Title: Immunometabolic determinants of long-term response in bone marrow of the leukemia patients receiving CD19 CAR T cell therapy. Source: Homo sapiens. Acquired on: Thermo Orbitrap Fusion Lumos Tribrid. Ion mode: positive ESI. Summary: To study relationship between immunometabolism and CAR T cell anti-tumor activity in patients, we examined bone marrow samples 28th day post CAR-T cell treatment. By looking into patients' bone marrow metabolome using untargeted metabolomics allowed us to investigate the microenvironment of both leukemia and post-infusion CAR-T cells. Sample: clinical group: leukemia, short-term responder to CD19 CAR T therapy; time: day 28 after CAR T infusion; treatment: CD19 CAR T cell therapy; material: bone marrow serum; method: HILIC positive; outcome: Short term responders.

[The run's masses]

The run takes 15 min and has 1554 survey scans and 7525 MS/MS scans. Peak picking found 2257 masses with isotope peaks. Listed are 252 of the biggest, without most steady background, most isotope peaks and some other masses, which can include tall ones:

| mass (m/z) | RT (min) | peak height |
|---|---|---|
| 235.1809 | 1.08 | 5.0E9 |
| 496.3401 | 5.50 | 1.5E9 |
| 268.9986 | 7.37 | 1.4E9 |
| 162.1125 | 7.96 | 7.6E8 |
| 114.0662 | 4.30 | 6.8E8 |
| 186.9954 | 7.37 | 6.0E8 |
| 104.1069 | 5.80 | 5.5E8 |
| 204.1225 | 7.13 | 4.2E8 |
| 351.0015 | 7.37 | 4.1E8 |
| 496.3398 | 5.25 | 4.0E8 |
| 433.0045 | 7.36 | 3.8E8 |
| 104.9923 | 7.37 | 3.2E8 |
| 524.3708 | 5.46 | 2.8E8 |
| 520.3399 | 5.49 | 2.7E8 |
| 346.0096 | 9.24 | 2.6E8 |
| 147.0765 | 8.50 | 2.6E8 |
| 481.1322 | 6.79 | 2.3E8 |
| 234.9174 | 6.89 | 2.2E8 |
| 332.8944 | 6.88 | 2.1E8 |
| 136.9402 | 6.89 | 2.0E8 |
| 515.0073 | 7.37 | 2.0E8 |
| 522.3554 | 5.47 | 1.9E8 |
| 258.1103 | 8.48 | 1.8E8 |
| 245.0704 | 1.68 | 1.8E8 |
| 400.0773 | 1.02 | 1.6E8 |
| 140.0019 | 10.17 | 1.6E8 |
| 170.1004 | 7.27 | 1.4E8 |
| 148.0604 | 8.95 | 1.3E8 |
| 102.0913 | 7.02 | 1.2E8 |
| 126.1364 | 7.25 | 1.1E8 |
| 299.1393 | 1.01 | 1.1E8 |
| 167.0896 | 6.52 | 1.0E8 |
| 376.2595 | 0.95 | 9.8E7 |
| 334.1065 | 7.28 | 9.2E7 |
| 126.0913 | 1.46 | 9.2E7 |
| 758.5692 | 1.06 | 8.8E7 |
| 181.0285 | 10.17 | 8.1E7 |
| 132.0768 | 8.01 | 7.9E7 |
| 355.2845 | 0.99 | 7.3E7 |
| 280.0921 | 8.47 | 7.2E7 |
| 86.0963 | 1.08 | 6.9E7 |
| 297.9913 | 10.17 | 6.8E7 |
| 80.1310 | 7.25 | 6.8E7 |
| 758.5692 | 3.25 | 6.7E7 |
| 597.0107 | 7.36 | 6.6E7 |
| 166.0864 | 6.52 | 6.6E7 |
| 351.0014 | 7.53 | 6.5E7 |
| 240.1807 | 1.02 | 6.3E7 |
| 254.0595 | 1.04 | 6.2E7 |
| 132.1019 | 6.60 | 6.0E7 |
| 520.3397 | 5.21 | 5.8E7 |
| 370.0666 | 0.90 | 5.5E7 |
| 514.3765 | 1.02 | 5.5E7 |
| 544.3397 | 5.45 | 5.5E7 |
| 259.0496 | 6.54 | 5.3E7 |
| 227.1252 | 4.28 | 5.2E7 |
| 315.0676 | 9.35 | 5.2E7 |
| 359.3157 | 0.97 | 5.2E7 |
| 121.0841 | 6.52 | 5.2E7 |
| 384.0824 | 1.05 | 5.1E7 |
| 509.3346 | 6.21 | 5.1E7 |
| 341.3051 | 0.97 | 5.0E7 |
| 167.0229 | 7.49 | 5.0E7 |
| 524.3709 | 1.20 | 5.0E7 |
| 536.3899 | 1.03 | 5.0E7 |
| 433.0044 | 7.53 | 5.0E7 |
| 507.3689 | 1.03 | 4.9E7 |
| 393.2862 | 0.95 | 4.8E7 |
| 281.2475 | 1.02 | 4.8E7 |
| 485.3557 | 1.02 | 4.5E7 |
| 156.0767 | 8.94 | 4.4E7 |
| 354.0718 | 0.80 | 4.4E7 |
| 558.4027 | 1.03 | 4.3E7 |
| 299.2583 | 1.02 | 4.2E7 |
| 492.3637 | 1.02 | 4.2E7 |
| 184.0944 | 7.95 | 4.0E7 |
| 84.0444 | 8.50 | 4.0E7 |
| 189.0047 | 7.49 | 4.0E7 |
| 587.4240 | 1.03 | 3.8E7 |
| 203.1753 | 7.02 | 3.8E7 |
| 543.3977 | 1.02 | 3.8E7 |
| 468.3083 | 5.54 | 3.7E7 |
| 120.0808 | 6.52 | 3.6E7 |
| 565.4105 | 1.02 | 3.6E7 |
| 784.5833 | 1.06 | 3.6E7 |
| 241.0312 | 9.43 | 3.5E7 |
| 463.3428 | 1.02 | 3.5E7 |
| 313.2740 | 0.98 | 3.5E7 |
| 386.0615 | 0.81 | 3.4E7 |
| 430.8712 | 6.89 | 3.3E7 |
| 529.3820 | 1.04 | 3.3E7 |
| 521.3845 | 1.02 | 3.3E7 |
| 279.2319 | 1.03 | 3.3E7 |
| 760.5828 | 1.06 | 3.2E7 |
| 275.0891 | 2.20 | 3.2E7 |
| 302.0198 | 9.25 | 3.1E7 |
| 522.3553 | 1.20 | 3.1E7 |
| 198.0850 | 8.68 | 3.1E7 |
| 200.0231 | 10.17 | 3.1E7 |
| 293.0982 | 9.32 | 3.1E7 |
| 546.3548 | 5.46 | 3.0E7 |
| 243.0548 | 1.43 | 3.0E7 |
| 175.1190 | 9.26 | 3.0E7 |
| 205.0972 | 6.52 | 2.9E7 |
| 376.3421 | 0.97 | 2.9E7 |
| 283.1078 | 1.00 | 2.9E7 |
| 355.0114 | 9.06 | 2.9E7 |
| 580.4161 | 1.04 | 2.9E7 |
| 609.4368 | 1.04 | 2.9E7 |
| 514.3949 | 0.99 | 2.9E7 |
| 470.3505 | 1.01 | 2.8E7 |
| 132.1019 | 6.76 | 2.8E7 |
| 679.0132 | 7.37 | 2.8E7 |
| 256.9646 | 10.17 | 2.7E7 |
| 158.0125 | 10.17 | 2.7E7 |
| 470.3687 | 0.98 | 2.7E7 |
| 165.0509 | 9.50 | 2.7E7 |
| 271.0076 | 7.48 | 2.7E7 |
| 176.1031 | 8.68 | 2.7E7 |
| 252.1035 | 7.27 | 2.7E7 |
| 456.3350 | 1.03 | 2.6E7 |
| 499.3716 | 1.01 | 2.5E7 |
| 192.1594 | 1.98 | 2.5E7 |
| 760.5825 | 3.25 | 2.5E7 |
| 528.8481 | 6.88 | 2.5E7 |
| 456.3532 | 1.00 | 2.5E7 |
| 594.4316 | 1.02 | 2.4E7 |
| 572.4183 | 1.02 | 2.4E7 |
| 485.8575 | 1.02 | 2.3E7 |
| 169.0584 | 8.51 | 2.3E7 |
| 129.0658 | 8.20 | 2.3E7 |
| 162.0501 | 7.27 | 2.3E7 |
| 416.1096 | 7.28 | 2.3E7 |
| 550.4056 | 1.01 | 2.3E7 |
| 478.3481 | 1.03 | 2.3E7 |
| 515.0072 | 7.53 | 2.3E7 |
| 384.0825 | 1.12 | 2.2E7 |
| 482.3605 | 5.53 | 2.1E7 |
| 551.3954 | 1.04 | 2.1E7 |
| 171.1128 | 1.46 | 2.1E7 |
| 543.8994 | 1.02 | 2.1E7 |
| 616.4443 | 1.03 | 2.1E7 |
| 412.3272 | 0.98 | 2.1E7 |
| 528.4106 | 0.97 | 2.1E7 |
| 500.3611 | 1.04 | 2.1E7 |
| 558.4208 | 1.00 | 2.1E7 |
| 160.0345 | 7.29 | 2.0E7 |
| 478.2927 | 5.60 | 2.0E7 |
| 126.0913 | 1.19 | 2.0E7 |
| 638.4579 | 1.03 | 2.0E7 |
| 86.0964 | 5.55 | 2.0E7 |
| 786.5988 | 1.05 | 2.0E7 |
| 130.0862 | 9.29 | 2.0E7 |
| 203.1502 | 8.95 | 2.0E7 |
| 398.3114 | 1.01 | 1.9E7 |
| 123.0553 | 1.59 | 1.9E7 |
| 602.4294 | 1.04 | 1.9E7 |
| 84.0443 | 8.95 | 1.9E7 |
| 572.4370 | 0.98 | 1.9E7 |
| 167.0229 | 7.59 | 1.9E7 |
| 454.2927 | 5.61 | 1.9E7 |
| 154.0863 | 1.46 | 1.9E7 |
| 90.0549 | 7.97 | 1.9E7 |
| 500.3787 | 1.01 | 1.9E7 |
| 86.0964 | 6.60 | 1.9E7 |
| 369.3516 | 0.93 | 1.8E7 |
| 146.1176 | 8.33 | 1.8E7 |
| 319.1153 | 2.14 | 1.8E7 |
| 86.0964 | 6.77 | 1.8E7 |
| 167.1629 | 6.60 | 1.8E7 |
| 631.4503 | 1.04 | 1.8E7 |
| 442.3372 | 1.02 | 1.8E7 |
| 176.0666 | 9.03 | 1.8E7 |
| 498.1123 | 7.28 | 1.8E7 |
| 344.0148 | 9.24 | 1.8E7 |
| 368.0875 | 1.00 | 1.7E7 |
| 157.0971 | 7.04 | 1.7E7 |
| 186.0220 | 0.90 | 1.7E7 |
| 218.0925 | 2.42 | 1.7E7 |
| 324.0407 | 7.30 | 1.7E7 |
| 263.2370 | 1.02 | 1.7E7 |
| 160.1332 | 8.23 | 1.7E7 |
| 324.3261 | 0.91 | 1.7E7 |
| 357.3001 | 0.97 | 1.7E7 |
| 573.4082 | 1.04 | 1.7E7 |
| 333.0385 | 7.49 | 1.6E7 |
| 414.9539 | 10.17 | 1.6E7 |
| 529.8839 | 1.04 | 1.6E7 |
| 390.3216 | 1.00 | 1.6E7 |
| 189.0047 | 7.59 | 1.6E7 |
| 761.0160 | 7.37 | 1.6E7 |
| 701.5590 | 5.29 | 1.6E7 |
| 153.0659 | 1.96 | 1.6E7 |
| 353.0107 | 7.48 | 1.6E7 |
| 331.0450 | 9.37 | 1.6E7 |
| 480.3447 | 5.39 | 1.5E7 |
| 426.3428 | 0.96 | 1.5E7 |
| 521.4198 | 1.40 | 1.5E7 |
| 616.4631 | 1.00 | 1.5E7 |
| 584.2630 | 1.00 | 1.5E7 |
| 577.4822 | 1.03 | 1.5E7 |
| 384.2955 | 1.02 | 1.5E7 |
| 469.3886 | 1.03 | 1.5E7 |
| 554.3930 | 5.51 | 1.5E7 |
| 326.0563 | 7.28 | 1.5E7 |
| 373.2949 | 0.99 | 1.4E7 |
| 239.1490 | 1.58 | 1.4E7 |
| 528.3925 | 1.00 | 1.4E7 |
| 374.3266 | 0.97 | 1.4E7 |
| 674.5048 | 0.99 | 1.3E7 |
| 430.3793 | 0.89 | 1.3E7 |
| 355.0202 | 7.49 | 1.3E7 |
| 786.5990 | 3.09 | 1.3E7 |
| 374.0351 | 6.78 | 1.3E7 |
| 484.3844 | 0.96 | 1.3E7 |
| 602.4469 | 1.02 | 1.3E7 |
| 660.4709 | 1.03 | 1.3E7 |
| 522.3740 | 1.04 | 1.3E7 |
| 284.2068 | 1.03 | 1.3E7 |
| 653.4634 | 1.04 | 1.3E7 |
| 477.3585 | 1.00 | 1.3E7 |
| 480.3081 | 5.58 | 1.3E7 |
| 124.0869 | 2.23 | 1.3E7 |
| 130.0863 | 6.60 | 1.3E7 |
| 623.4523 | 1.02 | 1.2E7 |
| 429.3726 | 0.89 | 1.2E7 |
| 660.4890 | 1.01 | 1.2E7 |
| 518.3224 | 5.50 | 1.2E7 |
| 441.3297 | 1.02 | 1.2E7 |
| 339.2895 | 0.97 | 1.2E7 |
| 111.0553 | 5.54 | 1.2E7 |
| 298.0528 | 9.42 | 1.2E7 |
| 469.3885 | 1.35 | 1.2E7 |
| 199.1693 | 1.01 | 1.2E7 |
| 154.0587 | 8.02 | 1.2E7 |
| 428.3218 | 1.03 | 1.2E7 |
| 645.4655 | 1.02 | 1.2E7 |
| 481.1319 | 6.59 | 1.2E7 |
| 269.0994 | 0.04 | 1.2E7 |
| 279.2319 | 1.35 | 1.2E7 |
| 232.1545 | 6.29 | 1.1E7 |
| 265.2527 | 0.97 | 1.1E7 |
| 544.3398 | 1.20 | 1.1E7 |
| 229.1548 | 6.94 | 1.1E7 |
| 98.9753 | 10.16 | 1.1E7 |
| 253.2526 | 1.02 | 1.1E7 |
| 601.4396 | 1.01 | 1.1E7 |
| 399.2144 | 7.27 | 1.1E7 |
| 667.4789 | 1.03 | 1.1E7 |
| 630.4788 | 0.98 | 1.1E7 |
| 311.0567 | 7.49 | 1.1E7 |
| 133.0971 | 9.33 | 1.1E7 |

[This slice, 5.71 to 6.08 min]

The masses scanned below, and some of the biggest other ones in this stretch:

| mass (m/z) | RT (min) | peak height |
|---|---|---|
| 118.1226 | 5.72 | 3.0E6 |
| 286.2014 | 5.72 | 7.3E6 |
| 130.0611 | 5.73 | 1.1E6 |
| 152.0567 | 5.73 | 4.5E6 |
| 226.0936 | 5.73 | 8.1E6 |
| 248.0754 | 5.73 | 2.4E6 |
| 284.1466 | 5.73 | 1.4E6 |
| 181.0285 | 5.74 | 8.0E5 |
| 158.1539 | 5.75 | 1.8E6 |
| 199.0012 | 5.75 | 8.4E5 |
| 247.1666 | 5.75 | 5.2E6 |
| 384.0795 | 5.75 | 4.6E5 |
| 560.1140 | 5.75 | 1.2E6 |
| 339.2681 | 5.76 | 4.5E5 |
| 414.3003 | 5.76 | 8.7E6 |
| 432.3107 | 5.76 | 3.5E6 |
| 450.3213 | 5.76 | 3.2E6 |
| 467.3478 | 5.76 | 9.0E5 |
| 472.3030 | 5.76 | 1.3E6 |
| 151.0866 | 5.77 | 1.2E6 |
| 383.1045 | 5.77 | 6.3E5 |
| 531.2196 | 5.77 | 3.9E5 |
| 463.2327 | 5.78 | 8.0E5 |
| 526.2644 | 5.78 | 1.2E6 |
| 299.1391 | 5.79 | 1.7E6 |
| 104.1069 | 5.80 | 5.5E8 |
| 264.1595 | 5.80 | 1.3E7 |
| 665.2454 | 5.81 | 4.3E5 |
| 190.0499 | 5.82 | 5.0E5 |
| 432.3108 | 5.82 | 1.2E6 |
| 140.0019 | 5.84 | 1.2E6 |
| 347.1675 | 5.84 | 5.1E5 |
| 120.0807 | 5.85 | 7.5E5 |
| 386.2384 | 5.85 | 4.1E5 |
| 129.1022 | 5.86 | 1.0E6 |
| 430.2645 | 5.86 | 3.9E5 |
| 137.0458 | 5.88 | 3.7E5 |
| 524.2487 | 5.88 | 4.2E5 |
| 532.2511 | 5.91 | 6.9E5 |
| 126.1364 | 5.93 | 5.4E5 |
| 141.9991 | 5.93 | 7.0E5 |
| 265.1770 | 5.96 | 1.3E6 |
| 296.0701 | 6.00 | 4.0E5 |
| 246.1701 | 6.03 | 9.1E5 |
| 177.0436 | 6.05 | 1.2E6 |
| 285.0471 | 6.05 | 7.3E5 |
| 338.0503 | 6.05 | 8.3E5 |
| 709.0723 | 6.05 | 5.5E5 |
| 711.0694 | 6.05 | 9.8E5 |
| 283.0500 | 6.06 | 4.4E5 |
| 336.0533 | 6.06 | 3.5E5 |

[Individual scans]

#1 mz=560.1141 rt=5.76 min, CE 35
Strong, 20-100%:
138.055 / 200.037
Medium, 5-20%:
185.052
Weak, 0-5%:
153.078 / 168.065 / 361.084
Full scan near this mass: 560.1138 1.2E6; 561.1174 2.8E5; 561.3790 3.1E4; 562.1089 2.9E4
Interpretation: Ion formula probably C22H24F2N3O10S+.
Fragment ions: m/z 200.037 C8H10NO3S+ | m/z 185.052 C8H7F2N2O+ | m/z 138.055 C7H8NO2+

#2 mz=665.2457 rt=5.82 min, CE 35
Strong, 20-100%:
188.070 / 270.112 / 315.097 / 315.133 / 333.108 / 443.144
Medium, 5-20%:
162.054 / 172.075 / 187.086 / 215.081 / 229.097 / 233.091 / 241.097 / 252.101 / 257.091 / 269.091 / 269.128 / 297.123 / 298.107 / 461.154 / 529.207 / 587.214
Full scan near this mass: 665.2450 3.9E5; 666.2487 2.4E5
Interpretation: Candidate ion formulas, none certain: C33H37N4O11+ 0.14. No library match.

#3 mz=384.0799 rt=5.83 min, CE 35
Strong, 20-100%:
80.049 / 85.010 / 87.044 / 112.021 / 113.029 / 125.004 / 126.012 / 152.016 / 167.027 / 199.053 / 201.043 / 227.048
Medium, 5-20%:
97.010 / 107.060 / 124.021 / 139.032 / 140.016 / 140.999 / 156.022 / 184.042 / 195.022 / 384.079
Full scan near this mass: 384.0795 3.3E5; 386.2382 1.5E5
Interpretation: Ion C14H18N5O4S2+, likely [M+H]+ of C14H17N5O4S2; structure open.
Chance of each structure for C14H17N5O4S2 [M+H]+: 11% COCC1=CSC2C(NC(=O)C(=NOC)c3csc(N)n3)C(=O)N2C1 (in silico) | 89% other
Fragment ions: m/z 384.079 precursor | m/z 227.048 C9H11N2O3S+ | m/z 199.053 C8H11N2O2S+ | m/z 195.022 C8H7N2O2S+ | m/z 184.042 C8H10NO2S+ | m/z 167.027 C7H7N2OS+ | m/z 156.022 C5H6N3OS+ | m/z 152.016 C7H6NOS+ | m/z 140.999 C4H3N3OS+• | m/z 140.016 C6H6NOS+ | m/z 139.032 C6H7N2S+ | m/z 126.012 C4H4N3S+ | m/z 125.004 C4H3N3S+• | m/z 124.021 C6H6NS+ | m/z 112.021 C5H6NS+ | m/z 107.060 C6H7N2+ | m/z 97.010 C5H5S+ | m/z 87.044 C4H7O2+ | m/z 85.010 C4H5S+ | m/z 80.049 C5H6N+

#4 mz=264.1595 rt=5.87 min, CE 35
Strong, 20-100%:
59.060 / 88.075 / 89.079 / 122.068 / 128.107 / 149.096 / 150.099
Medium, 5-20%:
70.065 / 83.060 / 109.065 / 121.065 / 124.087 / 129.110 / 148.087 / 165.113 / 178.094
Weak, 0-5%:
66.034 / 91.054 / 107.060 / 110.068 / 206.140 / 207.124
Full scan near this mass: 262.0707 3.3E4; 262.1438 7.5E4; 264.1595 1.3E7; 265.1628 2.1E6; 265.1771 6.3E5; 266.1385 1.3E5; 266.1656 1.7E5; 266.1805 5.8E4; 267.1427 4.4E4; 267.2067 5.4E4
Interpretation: Ion C15H22NO3+, likely [M+H]+ of C15H21NO3; structure open. Some main peaks are unassigned, so the spectrum may be mixed.

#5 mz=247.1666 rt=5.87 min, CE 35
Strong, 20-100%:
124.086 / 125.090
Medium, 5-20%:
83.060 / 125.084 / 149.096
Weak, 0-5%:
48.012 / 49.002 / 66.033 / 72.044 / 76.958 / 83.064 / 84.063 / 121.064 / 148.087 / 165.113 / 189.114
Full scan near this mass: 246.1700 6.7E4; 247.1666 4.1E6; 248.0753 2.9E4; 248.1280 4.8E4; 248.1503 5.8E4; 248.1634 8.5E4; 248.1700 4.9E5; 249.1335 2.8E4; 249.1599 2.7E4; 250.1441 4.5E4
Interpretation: The ion is C12H19N6+. This scan alone may not settle the call.
Fragment ions: m/z 148.087 C8H10N3+ | m/z 124.086 C6H10N3+ | m/z 83.060 C4H7N2+

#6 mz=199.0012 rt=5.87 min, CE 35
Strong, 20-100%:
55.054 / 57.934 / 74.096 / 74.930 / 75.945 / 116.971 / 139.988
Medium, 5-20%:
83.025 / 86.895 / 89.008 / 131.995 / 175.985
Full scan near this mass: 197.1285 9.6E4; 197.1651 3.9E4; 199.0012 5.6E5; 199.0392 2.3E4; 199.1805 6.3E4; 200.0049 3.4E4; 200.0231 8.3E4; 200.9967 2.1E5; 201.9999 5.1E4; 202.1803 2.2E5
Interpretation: Likely inorganic or metal-containing ion.

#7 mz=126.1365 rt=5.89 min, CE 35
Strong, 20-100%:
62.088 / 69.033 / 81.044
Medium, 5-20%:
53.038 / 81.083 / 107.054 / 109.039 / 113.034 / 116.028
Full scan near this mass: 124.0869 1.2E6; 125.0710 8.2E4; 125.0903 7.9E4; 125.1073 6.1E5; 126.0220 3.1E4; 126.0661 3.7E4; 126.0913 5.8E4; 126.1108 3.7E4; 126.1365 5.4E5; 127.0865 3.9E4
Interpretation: No formula scored well. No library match.

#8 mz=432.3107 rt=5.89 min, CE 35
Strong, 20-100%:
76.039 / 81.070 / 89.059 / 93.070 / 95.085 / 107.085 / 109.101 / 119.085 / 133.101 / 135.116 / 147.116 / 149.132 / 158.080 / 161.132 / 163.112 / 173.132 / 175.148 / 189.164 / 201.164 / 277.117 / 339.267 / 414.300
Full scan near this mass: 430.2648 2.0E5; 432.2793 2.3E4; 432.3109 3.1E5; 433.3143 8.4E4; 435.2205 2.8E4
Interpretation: Ion C26H42NO4+, likely [M+H-H2O]+ of C26H43NO5; structure open. Class: Steroids and steroid derivatives.
Chance of each structure for C26H43NO5 [M+H-H2O]+: 10% Glycohyodeoxycholic acid, CC(CCC(=O)NCC(=O)O)C1CCC2C3CC(O)C4CC(O)CCC4(C)C3CCC12C | 8% Glycoursodeoxycholic acid, CC(CCC(=O)NCC(=O)O)C1CCC2C3C(O)CC4CC(O)CCC4(C)C3CCC12C | 82% other
Fragment ions: m/z 414.300 C26H40NO3+ | m/z 339.267 C24H35O+ | m/z 201.164 C15H21+ | m/z 189.164 C14H21+ | m/z 175.148 C13H19+ | m/z 173.132 C13H17+ | m/z 163.112 C11H15O+ | m/z 161.132 C12H17+ | m/z 158.080 C7H12NO3+ | m/z 149.132 C11H17+ | m/z 147.116 C11H15+ | m/z 135.116 C10H15+ | m/z 133.101 C10H13+ | m/z 119.085 C9H11+ | m/z 109.101 C8H13+ | m/z 107.085 C8H11+ | m/z 95.085 C7H11+ | m/z 93.070 C7H9+ | m/z 81.070 C6H9+ | m/z 76.039 C2H6NO2+

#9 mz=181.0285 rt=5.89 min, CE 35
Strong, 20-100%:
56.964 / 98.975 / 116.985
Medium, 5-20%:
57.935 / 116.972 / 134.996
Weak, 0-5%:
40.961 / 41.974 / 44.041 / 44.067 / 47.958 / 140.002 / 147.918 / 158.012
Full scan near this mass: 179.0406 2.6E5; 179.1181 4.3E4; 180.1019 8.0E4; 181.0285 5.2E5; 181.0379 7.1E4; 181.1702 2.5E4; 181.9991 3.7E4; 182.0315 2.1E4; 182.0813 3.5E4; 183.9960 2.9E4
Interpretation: Likely inorganic or metal-containing ion.

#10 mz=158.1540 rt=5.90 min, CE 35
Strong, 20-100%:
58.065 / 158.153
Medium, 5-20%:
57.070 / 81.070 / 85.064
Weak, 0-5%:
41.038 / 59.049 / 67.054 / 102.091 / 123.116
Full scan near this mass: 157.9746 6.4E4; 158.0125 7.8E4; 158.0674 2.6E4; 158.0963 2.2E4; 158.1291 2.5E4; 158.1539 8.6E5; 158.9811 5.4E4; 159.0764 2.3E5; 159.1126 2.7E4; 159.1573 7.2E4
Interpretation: [M+H]+ of C9H19NO, probably 2,2,6,6-Tetramethyl-4-piperidinol, CC1(C)CC(O)CC(C)(C)N1.
Chance of each structure for C9H19NO [M+H]+: 75% 2,2,6,6-Tetramethyl-4-piperidinol, CC1(C)CC(O)CC(C)(C)N1 | 25% other
Fragment ions: m/z 158.153 precursor | m/z 123.116 C9H15+ | m/z 85.064 C5H9O+ | m/z 81.070 C6H9+ | m/z 58.065 C3H8N+ | m/z 57.070 C4H9+ | m/z 41.038 C3H5+

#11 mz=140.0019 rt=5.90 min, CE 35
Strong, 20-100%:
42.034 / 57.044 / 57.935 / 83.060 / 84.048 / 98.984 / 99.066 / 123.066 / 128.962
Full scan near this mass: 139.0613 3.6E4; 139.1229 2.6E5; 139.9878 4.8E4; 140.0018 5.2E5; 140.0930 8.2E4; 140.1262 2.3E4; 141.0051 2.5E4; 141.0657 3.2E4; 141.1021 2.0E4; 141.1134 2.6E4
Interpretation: Likely inorganic or metal-containing ion. This scan alone may not settle the call.

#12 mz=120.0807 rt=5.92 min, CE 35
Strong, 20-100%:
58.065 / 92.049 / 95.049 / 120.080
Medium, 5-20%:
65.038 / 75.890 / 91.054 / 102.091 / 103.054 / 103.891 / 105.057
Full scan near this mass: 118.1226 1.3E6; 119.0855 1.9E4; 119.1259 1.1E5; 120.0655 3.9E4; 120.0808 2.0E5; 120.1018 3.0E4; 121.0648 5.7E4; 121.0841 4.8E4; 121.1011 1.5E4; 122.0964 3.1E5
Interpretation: Neutral losses: NH3 to 103.054, C2H4 to 92.049. Fragments with one fitting formula: 103.054 C8H7+, 92.049 C6H6N+, 91.054 C7H7+, 65.038 C5H5+. No formula scored well. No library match.

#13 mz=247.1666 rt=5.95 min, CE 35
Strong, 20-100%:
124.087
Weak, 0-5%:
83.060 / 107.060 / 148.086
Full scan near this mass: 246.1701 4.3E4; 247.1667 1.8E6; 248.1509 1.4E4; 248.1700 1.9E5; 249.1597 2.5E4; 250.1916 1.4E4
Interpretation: Ion formula probably C12H19N6+.
Fragment ions: m/z 148.086 C8H10N3+ | m/z 124.087 C6H10N3+

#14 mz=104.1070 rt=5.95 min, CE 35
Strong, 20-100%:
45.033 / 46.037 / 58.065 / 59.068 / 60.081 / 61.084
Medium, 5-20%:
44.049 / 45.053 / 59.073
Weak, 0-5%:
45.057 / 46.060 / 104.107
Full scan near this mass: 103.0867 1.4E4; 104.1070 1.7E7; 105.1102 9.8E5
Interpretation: The ion is C5H14NO+. May be an in-source fragment. Some main peaks are unassigned, so the spectrum may be mixed.

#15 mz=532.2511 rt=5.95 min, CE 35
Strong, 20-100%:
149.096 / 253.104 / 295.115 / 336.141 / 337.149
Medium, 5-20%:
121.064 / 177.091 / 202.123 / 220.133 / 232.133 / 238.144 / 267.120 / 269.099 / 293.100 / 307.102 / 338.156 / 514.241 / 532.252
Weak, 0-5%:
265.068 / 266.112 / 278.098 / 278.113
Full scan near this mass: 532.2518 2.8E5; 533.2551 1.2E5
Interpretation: Fragments with one fitting formula: 149.096 C10H13O+, 121.064 C8H9O+. No formula scored well. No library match.

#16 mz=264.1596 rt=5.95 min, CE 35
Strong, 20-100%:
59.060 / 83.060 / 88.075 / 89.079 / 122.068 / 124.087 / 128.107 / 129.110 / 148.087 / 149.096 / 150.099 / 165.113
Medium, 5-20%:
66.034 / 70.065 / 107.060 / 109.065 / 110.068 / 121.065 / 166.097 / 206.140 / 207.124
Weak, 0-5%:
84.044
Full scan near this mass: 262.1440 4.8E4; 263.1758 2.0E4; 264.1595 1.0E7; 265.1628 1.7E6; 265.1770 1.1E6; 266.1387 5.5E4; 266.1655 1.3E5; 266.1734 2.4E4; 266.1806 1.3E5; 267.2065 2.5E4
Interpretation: Ion formula probably C15H22NO3+. Some main peaks are unassigned, so the spectrum may be mixed.

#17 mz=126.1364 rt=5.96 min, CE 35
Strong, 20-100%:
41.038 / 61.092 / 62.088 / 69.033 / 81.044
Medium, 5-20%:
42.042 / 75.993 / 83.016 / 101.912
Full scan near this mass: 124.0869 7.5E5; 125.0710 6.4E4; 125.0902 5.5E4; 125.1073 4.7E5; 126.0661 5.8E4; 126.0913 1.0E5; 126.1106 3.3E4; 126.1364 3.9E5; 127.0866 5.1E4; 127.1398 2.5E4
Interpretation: No formula scored well. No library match.

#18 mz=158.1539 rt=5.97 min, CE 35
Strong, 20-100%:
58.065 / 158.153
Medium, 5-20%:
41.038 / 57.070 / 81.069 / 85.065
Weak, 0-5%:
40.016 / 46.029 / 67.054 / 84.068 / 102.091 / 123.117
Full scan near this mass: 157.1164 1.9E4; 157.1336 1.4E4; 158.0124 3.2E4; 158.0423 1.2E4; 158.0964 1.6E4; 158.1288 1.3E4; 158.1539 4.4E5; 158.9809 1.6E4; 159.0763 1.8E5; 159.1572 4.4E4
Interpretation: [M+H]+ of C9H19NO, probably 2,2,6,6-Tetramethyl-4-piperidinol, CC1(C)CC(O)CC(C)(C)N1.
Chance of each structure for C9H19NO [M+H]+: 75% 2,2,6,6-Tetramethyl-4-piperidinol, CC1(C)CC(O)CC(C)(C)N1 | 25% other
Fragment ions: m/z 158.153 precursor | m/z 123.117 C9H15+ | m/z 102.091 C5H12NO+ | m/z 85.065 C5H9O+ | m/z 81.069 C6H9+ | m/z 67.054 C5H7+ | m/z 58.065 C3H8N+ | m/z 57.070 C4H9+ | m/z 41.038 C3H5+

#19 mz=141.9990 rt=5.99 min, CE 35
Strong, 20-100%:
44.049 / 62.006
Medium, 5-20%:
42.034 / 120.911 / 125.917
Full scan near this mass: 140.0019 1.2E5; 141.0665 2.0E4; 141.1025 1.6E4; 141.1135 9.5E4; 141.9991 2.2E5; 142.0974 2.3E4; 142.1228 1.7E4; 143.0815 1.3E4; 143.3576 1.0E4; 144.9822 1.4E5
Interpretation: Ion formula probably C2H8NO2S2+.
Chance of each structure for C2H7NO2S2 [M+H]+: 8% Thiotaurine, NCCS(=O)(O)=S | 5% CNSS(C)(=O)=O (in silico) | 87% other
Fragment ions: m/z 62.006 CH4NS+ | m/z 44.049 C2H6N+ | m/z 42.034 C2H4N+

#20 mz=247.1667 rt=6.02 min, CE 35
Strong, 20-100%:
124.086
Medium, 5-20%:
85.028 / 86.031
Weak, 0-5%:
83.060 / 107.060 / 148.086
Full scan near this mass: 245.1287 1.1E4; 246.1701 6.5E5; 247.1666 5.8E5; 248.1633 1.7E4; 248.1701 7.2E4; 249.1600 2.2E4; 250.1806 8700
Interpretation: Ion formula probably C12H19N6+.
Fragment ions: m/z 124.086 C6H10N3+

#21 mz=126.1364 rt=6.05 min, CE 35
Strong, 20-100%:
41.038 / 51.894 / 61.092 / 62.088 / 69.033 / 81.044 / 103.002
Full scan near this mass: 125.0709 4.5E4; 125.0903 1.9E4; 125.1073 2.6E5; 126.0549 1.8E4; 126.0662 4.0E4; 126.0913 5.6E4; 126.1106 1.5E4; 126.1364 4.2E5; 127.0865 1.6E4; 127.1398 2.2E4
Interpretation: No formula scored well. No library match.

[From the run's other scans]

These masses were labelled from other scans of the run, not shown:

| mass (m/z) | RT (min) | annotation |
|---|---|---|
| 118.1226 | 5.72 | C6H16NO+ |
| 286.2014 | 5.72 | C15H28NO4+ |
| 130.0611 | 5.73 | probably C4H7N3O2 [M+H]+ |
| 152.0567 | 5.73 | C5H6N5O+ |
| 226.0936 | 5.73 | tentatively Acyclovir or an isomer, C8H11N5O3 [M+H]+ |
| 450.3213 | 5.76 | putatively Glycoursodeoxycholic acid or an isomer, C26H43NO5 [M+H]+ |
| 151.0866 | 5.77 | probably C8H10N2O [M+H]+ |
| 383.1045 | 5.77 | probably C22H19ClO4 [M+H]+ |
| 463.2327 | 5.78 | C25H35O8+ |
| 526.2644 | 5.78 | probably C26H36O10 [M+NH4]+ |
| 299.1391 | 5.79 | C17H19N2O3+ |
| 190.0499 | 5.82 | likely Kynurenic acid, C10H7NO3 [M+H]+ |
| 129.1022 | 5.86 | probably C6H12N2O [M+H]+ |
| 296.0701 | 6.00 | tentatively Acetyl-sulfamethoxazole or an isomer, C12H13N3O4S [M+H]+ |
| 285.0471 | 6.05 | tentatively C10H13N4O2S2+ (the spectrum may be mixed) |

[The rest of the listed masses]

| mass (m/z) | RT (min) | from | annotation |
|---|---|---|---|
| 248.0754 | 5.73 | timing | probably [M+Na]+ of the molecule that gives 226.0936 (tentatively Acyclovir or an isomer) |
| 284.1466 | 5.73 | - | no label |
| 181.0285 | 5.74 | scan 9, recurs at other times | probably an inorganic or metal-containing ion (perhaps background, or a peak's tail) |
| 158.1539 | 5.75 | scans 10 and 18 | likely 2,2,6,6-Tetramethyl-4-piperidinol, C9H19NO [M+H]+, usually a lab contaminant |
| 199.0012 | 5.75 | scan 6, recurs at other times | probably an inorganic or metal-containing ion (perhaps background, or a peak's tail) |
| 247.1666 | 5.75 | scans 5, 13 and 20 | probably C12H19N6+ |
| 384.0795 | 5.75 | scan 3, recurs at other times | probably C14H17N5O4S2 [M+H]+ (perhaps background, or a peak's tail) |
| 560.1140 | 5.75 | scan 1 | tentatively C22H24F2N3O10S+ |
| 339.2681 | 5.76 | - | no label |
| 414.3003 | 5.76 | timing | probably [M+H-2H2O]+ of the molecule that gives 450.3213 (putatively Glycoursodeoxycholic acid or an isomer) |
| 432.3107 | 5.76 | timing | probably [M+H-H2O]+ of the molecule that gives 450.3213 (putatively Glycoursodeoxycholic acid or an isomer) |
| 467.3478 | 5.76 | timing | probably [M+NH4]+ of the molecule that gives 450.3213 (putatively Glycoursodeoxycholic acid or an isomer) |
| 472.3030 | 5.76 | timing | probably [M+Na]+ of the molecule that gives 450.3213 (putatively Glycoursodeoxycholic acid or an isomer) |
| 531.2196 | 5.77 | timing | probably [M+Na]+ of the molecule that gives 526.2644 (C26H36O10) |
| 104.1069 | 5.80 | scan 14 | probably C5H14NO+ (the spectrum may be mixed) |
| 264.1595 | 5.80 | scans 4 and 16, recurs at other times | probably C15H21NO3 [M+H]+ (the spectrum may be mixed) (perhaps background, or a peak's tail) |
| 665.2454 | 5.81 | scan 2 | no label |
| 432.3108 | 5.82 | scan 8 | probably C26H43NO5 [M+H-H2O]+ |
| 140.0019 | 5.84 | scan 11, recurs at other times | probably an inorganic or metal-containing ion (perhaps background, or a peak's tail) |
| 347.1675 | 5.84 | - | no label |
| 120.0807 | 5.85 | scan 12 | no label |
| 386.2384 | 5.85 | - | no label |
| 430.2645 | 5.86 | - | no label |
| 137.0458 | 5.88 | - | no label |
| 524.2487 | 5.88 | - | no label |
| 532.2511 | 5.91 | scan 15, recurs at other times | no label (perhaps background, or a peak's tail) |
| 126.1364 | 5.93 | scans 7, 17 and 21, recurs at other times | no label (perhaps background, or a peak's tail) |
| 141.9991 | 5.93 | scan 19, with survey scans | probably an isotope peak of 140.0019, and not the ion that its scan alone suggests |
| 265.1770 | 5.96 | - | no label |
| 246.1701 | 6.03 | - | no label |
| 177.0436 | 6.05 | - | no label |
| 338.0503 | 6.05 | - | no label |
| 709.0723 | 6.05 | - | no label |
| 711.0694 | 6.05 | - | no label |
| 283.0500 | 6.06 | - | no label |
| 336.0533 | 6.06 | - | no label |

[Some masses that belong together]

- At 5.73 min, 2 masses probably come from one molecule, tentatively Acyclovir or an isomer (C8H11N5O3): 226.0936 [M+H]+ and 248.0754 [M+Na]+.
- At 5.76 min, 5 masses probably come from one molecule, putatively Glycoursodeoxycholic acid or an isomer (C26H43NO5): 450.3213 [M+H]+, 472.3030 [M+Na]+, 467.3478 [M+NH4]+, 432.3107 [M+H-H2O]+ and 414.3003 [M+H-2H2O]+.
- At 5.78 min, 2 masses probably come from one molecule, C26H36O10: 526.2644 [M+NH4]+ and 531.2196 [M+Na]+.